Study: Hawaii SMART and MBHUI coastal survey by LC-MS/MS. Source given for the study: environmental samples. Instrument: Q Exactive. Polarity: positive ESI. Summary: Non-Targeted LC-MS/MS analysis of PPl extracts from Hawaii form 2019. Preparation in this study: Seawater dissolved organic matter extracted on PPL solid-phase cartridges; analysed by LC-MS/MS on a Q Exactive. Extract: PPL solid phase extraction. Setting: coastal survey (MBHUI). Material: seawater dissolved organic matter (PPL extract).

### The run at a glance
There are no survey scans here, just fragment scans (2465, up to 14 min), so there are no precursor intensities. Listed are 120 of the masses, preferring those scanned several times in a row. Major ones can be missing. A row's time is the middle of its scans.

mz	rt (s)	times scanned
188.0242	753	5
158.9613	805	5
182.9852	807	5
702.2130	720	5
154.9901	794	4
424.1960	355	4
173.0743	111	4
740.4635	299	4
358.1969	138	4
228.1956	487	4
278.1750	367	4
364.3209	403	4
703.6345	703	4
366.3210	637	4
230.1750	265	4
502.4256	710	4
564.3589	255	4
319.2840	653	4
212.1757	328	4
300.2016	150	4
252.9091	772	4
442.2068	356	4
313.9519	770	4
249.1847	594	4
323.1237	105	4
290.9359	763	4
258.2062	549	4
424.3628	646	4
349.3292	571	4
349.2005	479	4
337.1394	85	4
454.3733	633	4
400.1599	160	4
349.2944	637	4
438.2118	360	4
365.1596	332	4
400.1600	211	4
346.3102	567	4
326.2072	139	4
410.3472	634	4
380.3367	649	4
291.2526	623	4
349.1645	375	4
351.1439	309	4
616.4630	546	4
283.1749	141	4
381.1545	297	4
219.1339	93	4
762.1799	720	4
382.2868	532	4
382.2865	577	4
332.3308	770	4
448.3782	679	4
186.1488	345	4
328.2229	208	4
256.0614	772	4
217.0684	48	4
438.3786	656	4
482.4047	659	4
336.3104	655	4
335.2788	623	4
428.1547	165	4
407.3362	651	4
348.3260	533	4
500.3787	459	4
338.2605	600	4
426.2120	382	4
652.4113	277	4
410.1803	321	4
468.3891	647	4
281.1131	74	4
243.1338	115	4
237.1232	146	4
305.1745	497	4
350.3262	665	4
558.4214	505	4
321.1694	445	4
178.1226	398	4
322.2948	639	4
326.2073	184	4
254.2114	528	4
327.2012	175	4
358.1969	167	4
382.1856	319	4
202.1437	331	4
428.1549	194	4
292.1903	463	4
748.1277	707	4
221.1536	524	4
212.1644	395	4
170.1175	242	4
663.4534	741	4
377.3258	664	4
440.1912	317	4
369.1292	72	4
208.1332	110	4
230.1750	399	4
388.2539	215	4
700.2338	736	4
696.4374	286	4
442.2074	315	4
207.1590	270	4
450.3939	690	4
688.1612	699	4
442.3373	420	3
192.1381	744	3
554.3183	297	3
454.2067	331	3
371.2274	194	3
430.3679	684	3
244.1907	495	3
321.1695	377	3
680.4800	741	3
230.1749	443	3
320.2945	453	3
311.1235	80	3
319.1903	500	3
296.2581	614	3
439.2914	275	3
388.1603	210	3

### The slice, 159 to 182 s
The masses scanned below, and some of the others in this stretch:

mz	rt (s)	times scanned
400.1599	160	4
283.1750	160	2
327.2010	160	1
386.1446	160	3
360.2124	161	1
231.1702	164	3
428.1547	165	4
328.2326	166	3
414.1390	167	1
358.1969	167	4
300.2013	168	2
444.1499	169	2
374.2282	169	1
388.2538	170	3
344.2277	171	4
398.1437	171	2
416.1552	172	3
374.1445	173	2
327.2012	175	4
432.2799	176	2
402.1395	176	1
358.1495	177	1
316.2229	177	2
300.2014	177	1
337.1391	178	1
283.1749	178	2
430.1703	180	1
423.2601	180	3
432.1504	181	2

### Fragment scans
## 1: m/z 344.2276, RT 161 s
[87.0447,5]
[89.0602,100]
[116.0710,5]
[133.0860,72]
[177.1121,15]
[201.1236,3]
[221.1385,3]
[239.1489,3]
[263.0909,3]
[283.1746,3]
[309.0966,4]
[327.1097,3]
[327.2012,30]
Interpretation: [M+NH4]+ of C14H30O8; probably heptaethylene glycol, OCCOCCOCCOCCOCCOCCOCCO or a near isomer. Confidence 0.90.
Structure candidates for C14H30O8 [M+NH4]+, most likely first:
- heptaethylene glycol, OCCOCCOCCOCCOCCOCCOCCO (15%)
- other (85%)
Annotated peaks:
- 87.0447: C4H7O2+
- 89.0602: C4H9O2+
- 133.0860: C6H13O3+
- 177.1121: C8H17O4+
- 327.2012: C14H31O8+ (loss of NH3)

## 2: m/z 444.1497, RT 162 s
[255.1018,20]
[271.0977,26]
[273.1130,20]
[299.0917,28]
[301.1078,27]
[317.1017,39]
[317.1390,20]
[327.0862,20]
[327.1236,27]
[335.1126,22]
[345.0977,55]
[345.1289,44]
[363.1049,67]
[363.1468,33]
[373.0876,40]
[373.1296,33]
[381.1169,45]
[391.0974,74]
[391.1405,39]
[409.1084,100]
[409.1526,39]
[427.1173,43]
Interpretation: Unknown.

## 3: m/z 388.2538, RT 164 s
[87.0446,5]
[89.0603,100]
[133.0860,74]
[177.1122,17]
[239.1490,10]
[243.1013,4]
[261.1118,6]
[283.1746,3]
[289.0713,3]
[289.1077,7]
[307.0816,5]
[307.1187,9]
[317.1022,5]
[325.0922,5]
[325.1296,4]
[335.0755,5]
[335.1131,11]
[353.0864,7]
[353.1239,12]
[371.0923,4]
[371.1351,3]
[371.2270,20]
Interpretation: [M+NH4]+ of C16H34O9; best candidate, uncertain: Octaethylene glycol, OCCOCCOCCOCCOCCOCCOCCOCCO. Confidence 0.69.
Structure candidates for C16H34O9 [M+NH4]+, most likely first:
- Octaethylene glycol, OCCOCCOCCOCCOCCOCCOCCOCCO (69%)
- other (31%)
Annotated peaks:
- 87.0446: C4H7O2+
- 89.0603: C4H9O2+
- 133.0860: C6H13O3+
- 177.1122: C8H17O4+
- 239.1490: C10H23O6+

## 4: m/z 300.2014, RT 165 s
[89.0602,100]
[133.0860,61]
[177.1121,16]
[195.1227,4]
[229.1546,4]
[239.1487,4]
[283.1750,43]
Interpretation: Best structure, with high confidence: Hexaethylene glycol, OCCOCCOCCOCCOCCOCCO (C12H26O7, [M+NH4]+). Confidence 0.95. Likely class: Organooxygen compounds.
Structure candidates for C12H26O7 [M+NH4]+, most likely first:
- Hexaethylene glycol, OCCOCCOCCOCCOCCOCCO (95%)
- other (5%)
Annotated peaks:
- 89.0602: C4H9O2+ (piece *CCOCCO)
- 133.0860: C6H13O3+ (piece *CCOCCOCCO)
- 283.1750: C12H27O7+ (loss of NH3)

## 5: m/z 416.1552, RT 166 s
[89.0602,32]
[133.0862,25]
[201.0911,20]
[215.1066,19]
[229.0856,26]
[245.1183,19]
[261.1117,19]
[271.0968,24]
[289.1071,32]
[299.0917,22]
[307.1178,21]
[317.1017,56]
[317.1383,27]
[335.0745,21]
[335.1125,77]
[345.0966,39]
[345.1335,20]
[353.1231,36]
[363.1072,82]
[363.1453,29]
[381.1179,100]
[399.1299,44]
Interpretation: Likely formula C18H22O10 ([M+NH4]+, ion C18H26NO10+). Confidence 0.96.
Annotated peaks:
- 89.0602: C4H9O2+
- 133.0862: C6H13O3+
- 201.0911: C13H13O2+
- 215.1066: C14H15O2+
- 245.1183: C15H17O3+
- 271.0968: C16H15O4+
- 289.1071: C16H17O5+
- 299.0917: C17H15O5+
- 307.1178: C16H19O6+
- 317.1017: C17H17O6+
- 335.1125: C17H19O7+
- 353.1231: C17H21O8+ (loss of CH5NO2)
- 363.1072: C18H19O8+ (loss of 2 H2O + NH3)
- 381.1179: C18H21O9+ (loss of H2O + NH3)
- 399.1299: C18H23O10+ (loss of NH3)

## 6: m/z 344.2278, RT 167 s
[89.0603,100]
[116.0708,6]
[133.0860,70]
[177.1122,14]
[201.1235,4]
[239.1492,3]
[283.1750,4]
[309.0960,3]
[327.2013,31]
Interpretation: Best structure, with high confidence: heptaethylene glycol, OCCOCCOCCOCCOCCOCCOCCO (C14H30O8, [M+NH4]+). Confidence 0.94. Likely class: Organooxygen compounds.
Structure candidates for C14H30O8 [M+NH4]+, most likely first:
- heptaethylene glycol, OCCOCCOCCOCCOCCOCCOCCO (94%)
- other (6%)
Annotated peaks:
- 89.0603: C4H9O2+ (piece *CCOCCO)
- 133.0860: C6H13O3+ (piece *CCOCCOCCO)
- 177.1122: C8H17O4+ (piece *CCOCCOCCOCCO)
- 327.2013: C14H31O8+ (loss of NH3)

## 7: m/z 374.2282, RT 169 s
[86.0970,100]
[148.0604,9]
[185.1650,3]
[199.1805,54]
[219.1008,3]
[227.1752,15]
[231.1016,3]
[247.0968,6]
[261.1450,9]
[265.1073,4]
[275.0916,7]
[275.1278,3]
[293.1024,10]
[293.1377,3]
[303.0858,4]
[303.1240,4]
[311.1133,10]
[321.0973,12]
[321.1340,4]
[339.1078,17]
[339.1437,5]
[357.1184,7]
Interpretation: Low-mass fragments fit 86.0970 C5H12N+. Commonly read as 86.0970 (leucine or isoleucine immonium), though other structures fit. Tentative formulas, best first: C17H32N3O6+ 0.16.

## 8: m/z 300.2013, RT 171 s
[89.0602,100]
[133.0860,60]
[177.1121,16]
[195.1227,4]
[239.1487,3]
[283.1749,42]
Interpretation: Best structure, with high confidence: Hexaethylene glycol, OCCOCCOCCOCCOCCOCCO (C12H26O7, [M+NH4]+). Confidence 0.95. Likely class: Organooxygen compounds.
Structure candidates for C12H26O7 [M+NH4]+, most likely first:
- Hexaethylene glycol, OCCOCCOCCOCCOCCOCCO (95%)
- other (5%)
Annotated peaks:
- 89.0602: C4H9O2+ (piece *CCOCCO)
- 133.0860: C6H13O3+ (piece *CCOCCOCCO)
- 283.1749: C12H27O7+ (loss of NH3)

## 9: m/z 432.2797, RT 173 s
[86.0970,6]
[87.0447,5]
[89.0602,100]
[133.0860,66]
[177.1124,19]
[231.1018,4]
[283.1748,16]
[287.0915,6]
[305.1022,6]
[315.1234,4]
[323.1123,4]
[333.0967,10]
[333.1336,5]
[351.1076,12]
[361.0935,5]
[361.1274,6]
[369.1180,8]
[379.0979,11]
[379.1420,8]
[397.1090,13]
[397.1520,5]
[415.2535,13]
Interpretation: [M+NH4]+ of C18H38O10; probably Nonaethylene glycol, OCCOCCOCCOCCOCCOCCOCCOCCOCCO or a near isomer. This scan alone may not settle the call. Confidence 0.79.
Structure candidates for C18H38O10 [M+NH4]+, most likely first:
- Nonaethylene glycol, OCCOCCOCCOCCOCCOCCOCCOCCOCCO (42%)
- other (58%)
Annotated peaks:
- 87.0447: C4H7O2+
- 89.0602: C4H9O2+
- 133.0860: C6H13O3+
- 177.1124: C8H17O4+
- 415.2535: C18H39O10+ (loss of NH3)

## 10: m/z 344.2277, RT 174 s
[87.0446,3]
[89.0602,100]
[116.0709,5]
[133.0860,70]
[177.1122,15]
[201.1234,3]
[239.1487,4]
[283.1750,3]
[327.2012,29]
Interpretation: Best structure, with high confidence: heptaethylene glycol, OCCOCCOCCOCCOCCOCCOCCO (C14H30O8, [M+NH4]+). Confidence 0.95.
Structure candidates for C14H30O8 [M+NH4]+, most likely first:
- heptaethylene glycol, OCCOCCOCCOCCOCCOCCOCCO (95%)
- other (5%)
Annotated peaks:
- 89.0602: C4H9O2+ (piece *CCOCCO)
- 133.0860: C6H13O3+ (piece *CCOCCOCCO)
- 177.1122: C8H17O4+ (piece *CCOCCOCCOCCO)
- 327.2012: C14H31O8+ (loss of NH3)

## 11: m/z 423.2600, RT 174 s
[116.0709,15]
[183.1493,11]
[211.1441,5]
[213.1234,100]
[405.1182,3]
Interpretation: Likely formula C21H34N4O5 ([M+H]+, ion C21H35N4O5+). Confidence 0.97.
Structure candidates for C21H34N4O5 [M+H]+, most likely first:
- CCC(C)C(NC(=O)C1CCCN1)C(=O)N1CCCC1C(=O)N1CCCC1C(=O)O (in silico) (8%)
- CC(C)CC(NC(=O)C1CCCN1)C(=O)N1CCCC1C(=O)N1CCCC1C(=O)O (in silico) (4%)
- other (88%)
Annotated peaks:
- 116.0709: C5H10NO2+
- 183.1493: C10H19N2O+
- 211.1441: C11H19N2O2+
- 213.1234: C10H17N2O3+

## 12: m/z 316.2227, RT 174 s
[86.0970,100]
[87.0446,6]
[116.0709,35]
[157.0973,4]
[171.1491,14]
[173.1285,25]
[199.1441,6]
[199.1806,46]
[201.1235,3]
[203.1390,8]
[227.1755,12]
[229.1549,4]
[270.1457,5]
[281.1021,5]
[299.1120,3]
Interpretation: Likely formula C15H29N3O4 ([M+H]+, ion C15H30N3O4+). Confidence 0.96.
Structure candidates for C15H29N3O4 [M+H]+, most likely first:
- Leu-Leu-Ala, CC(C)CC(N)C(=O)NC(CC(C)C)C(=O)NC(C)C(=O)O (13%)
- Leu-Ile-Ala, CCC(C)C(NC(=O)C(N)CC(C)C)C(=O)NC(C)C(=O)O (6%)
- Ile-Leu-Ala, CCC(C)C(N)C(=O)NC(CC(C)C)C(=O)NC(C)C(=O)O (5%)
- Ile-Ile-Ala, CCC(C)C(N)C(=O)NC(C(=O)NC(C)C(=O)O)C(C)CC (4%)
- other (72%)
Annotated peaks:
- 86.0970: C5H12N+
- 87.0446: C4H7O2+
- 116.0709: C5H10NO2+
- 171.1491: C9H19N2O+
- 173.1285: C8H17N2O2+
- 199.1441: C10H19N2O2+
- 199.1806: C11H23N2O+
- 203.1390: C9H19N2O3+
- 227.1755: C12H23N2O2+ (loss of C3H7NO2)
- 229.1549: C11H21N2O3+ (loss of C4H9NO)

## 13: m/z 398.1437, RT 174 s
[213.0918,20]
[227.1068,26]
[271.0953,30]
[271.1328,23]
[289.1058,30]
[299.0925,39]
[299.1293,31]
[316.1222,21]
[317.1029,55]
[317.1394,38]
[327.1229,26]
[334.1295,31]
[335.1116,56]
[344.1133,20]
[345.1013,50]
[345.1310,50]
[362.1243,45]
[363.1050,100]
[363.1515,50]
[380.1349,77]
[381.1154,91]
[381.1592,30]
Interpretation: Best ion formula, uncertain: C18H24NO9+. This scan alone may not settle the call.

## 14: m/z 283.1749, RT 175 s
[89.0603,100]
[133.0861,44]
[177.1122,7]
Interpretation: [M+H]+ of Hexaethylene glycol (C12H26O7); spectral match. OCCOCCOCCOCCOCCOCCO.
Annotated peaks:
- 89.0603: C4H9O2+ (piece *CCOCCO)
- 133.0861: C6H13O3+ (piece *CCOCCOCCO)
- 177.1122: C8H17O4+ (piece *CCOCCOCCOCCO)

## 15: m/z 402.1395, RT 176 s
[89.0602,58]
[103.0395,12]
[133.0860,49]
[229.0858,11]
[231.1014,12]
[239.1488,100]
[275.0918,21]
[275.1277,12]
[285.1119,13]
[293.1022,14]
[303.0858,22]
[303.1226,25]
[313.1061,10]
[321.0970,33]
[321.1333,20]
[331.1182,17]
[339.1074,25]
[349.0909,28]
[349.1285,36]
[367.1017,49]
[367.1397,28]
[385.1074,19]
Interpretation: Likely formula C17H20O10 ([M+NH4]+, ion C17H24NO10+).

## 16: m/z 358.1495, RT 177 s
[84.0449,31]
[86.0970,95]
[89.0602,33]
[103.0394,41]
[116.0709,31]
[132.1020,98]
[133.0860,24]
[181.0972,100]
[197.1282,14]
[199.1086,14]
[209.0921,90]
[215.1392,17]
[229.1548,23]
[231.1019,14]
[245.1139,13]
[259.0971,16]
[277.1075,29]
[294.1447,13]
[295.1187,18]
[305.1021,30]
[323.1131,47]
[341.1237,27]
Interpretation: Best ion formula, uncertain: C16H24NO8+. Confidence 0.84.
Annotated peaks:
- 84.0449: C4H6NO+
- 86.0970: C5H12N+
- 89.0602: C4H9O2+
- 103.0394: C4H7O3+
- 116.0709: C5H10NO2+
- 132.1020: C6H14NO2+
- 133.0860: C6H13O3+
- 231.1019: C14H15O3+
- 259.0971: C15H15O4+
- 277.1075: C15H17O5+
- 295.1187: C15H19O6+ (loss of CH5NO2)
- 305.1021: C16H17O6+ (loss of 2 H2O + NH3)
- 323.1131: C16H19O7+ (loss of H2O + NH3)
- 341.1237: C16H21O8+ (loss of NH3)

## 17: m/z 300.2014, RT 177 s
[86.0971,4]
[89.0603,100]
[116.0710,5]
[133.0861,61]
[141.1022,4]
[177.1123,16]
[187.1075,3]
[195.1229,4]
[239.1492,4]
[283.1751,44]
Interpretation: Elutes with scan 14, and the two masses fit one molecule, C12H26O7, as [M+H]+ there and [M+NH4]+ here. Best structure, with high confidence: Hexaethylene glycol, OCCOCCOCCOCCOCCOCCO (C12H26O7, [M+NH4]+). Confidence 0.94. Likely class: Organooxygen compounds.
Structure candidates for C12H26O7 [M+NH4]+, most likely first:
- Hexaethylene glycol, OCCOCCOCCOCCOCCOCCO (94%)
- other (6%)
Annotated peaks:
- 89.0603: C4H9O2+ (piece *CCOCCO)
- 133.0861: C6H13O3+ (piece *CCOCCOCCO)
- 283.1751: C12H27O7+ (loss of NH3)

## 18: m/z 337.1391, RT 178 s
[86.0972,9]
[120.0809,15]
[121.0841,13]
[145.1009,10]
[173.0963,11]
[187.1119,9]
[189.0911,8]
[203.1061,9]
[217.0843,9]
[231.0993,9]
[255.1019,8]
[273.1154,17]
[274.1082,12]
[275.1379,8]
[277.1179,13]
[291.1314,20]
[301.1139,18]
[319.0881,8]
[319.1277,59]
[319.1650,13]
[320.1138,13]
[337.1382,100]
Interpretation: Losses from the precursor: NH3 to 320.1138, C2H4O2 to 277.1179. Low-mass fragments fit 120.0809 C8H10N+, 86.0972 C5H12N+. Commonly read as 120.0809 (phenylalanine immonium), though other structures fit.

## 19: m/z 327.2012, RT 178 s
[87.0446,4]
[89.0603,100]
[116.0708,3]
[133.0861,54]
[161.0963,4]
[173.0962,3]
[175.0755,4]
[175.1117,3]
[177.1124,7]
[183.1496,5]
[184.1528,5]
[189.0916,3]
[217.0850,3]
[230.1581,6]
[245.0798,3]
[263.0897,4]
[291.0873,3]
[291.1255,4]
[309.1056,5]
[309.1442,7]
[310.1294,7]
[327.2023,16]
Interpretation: [M+H]+ of C14H30O8; a weak lead is heptaethylene glycol, OCCOCCOCCOCCOCCOCCOCCO or something close to it. Confidence 0.69.
Structure candidates for C14H30O8 [M+H]+, most likely first:
- heptaethylene glycol, OCCOCCOCCOCCOCCOCCOCCO (14%)
- other (86%)
Annotated peaks:
- 89.0603: C4H9O2+
- 133.0861: C6H13O3+
- 177.1124: C8H17O4+
- 327.2023: precursor

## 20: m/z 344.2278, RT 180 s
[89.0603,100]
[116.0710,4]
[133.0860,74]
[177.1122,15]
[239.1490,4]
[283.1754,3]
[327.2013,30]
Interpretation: Best structure, with high confidence: heptaethylene glycol, OCCOCCOCCOCCOCCOCCOCCO (C14H30O8, [M+NH4]+). Confidence 0.96.
Structure candidates for C14H30O8 [M+NH4]+, most likely first:
- heptaethylene glycol, OCCOCCOCCOCCOCCOCCOCCO (96%)
- other (4%)
Annotated peaks:
- 89.0603: C4H9O2+ (piece *CCOCCO)
- 133.0860: C6H13O3+ (piece *CCOCCOCCO)
- 177.1122: C8H17O4+ (piece *CCOCCOCCOCCO)
- 327.2013: C14H31O8+ (loss of NH3)

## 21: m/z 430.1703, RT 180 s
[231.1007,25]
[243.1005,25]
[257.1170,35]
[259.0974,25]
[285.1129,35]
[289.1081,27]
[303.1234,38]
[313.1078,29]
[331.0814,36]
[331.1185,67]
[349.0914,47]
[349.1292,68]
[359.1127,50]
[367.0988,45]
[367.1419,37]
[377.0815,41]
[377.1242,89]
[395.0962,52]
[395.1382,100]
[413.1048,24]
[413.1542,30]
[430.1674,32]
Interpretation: Composition C19H28NO10+; not identified further. Confidence 1.00.
Annotated peaks:
- 257.1170: C16H17O3+
- 285.1129: C17H17O4+
- 289.1081: C16H17O5+
- 303.1234: C17H19O5+
- 313.1078: C18H17O5+
- 331.0814: C17H15O7+
- 331.1185: C18H19O6+
- 349.1292: C18H21O7+
- 359.1127: C19H19O7+
- 377.1242: C19H21O8+ (loss of 2 H2O + NH3)
- 430.1674: precursor

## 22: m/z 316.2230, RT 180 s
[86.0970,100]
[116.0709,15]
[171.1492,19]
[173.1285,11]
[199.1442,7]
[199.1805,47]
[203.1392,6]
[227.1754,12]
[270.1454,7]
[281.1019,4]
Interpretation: Likely formula C15H29N3O4 ([M+H]+, ion C15H30N3O4+). Confidence 0.97.
Structure candidates for C15H29N3O4 [M+H]+, most likely first:
- Leu-Leu-Ala, CC(C)CC(N)C(=O)NC(CC(C)C)C(=O)NC(C)C(=O)O (13%)
- Leu-Ile-Ala, CCC(C)C(NC(=O)C(N)CC(C)C)C(=O)NC(C)C(=O)O (6%)
- Ile-Leu-Ala, CCC(C)C(N)C(=O)NC(CC(C)C)C(=O)NC(C)C(=O)O (5%)
- Ile-Ile-Ala, CCC(C)C(N)C(=O)NC(C(=O)NC(C)C(=O)O)C(C)CC (4%)
- other (72%)
Annotated peaks:
- 86.0970: C5H12N+
- 116.0709: C5H10NO2+
- 171.1492: C9H19N2O+
- 173.1285: C8H17N2O2+
- 199.1442: C10H19N2O2+
- 199.1805: C11H23N2O+
- 203.1392: C9H19N2O3+
- 227.1754: C12H23N2O2+ (loss of C3H7NO2)

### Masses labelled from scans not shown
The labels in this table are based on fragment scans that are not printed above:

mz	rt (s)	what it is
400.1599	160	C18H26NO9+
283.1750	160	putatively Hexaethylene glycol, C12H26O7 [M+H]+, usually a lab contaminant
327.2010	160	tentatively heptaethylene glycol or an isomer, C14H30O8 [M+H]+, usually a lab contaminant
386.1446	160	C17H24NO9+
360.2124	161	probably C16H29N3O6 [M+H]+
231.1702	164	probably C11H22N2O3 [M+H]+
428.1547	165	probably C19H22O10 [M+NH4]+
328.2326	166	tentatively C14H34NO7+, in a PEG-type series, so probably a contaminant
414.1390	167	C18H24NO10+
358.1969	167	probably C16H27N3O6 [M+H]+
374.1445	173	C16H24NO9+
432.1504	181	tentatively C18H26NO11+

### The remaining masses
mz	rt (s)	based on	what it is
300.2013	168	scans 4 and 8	Hexaethylene glycol, C12H26O7 [M+NH4]+, usually a lab contaminant
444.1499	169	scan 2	not assigned
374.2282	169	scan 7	not assigned
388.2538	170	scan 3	tentatively Octaethylene glycol, C16H34O9 [M+NH4]+, usually a lab contaminant
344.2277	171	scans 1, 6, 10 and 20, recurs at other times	likely heptaethylene glycol or an isomer, C14H30O8 [M+NH4]+, usually a lab contaminant (perhaps background, or a peak's tail)
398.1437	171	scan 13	tentatively C18H24NO9+
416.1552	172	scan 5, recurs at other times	probably C18H22O10 [M+NH4]+ (perhaps background, or a peak's tail)
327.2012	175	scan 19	tentatively heptaethylene glycol or an isomer, C14H30O8 [M+H]+, usually a lab contaminant
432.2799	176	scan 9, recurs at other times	likely Nonaethylene glycol or an isomer, C18H38O10 [M+NH4]+, usually a lab contaminant (perhaps background, or a peak's tail)
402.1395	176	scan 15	probably C17H20O10 [M+NH4]+
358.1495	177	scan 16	tentatively C16H24NO8+
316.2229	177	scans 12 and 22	probably C15H29N3O4 [M+H]+
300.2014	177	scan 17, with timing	probably [M+NH4]+ of the molecule that gives 283.1749 (putatively Hexaethylene glycol), usually a lab contaminant
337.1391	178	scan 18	not assigned
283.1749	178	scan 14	putatively Hexaethylene glycol, C12H26O7 [M+H]+, usually a lab contaminant
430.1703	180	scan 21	C19H28NO10+
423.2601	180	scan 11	probably C21H34N4O5 [M+H]+

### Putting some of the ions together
- At 178 s, 2 masses probably come from one molecule, putatively Hexaethylene glycol (C12H26O7), usually a lab contaminant: 283.1749 [M+H]+ and 300.2014 [M+NH4]+.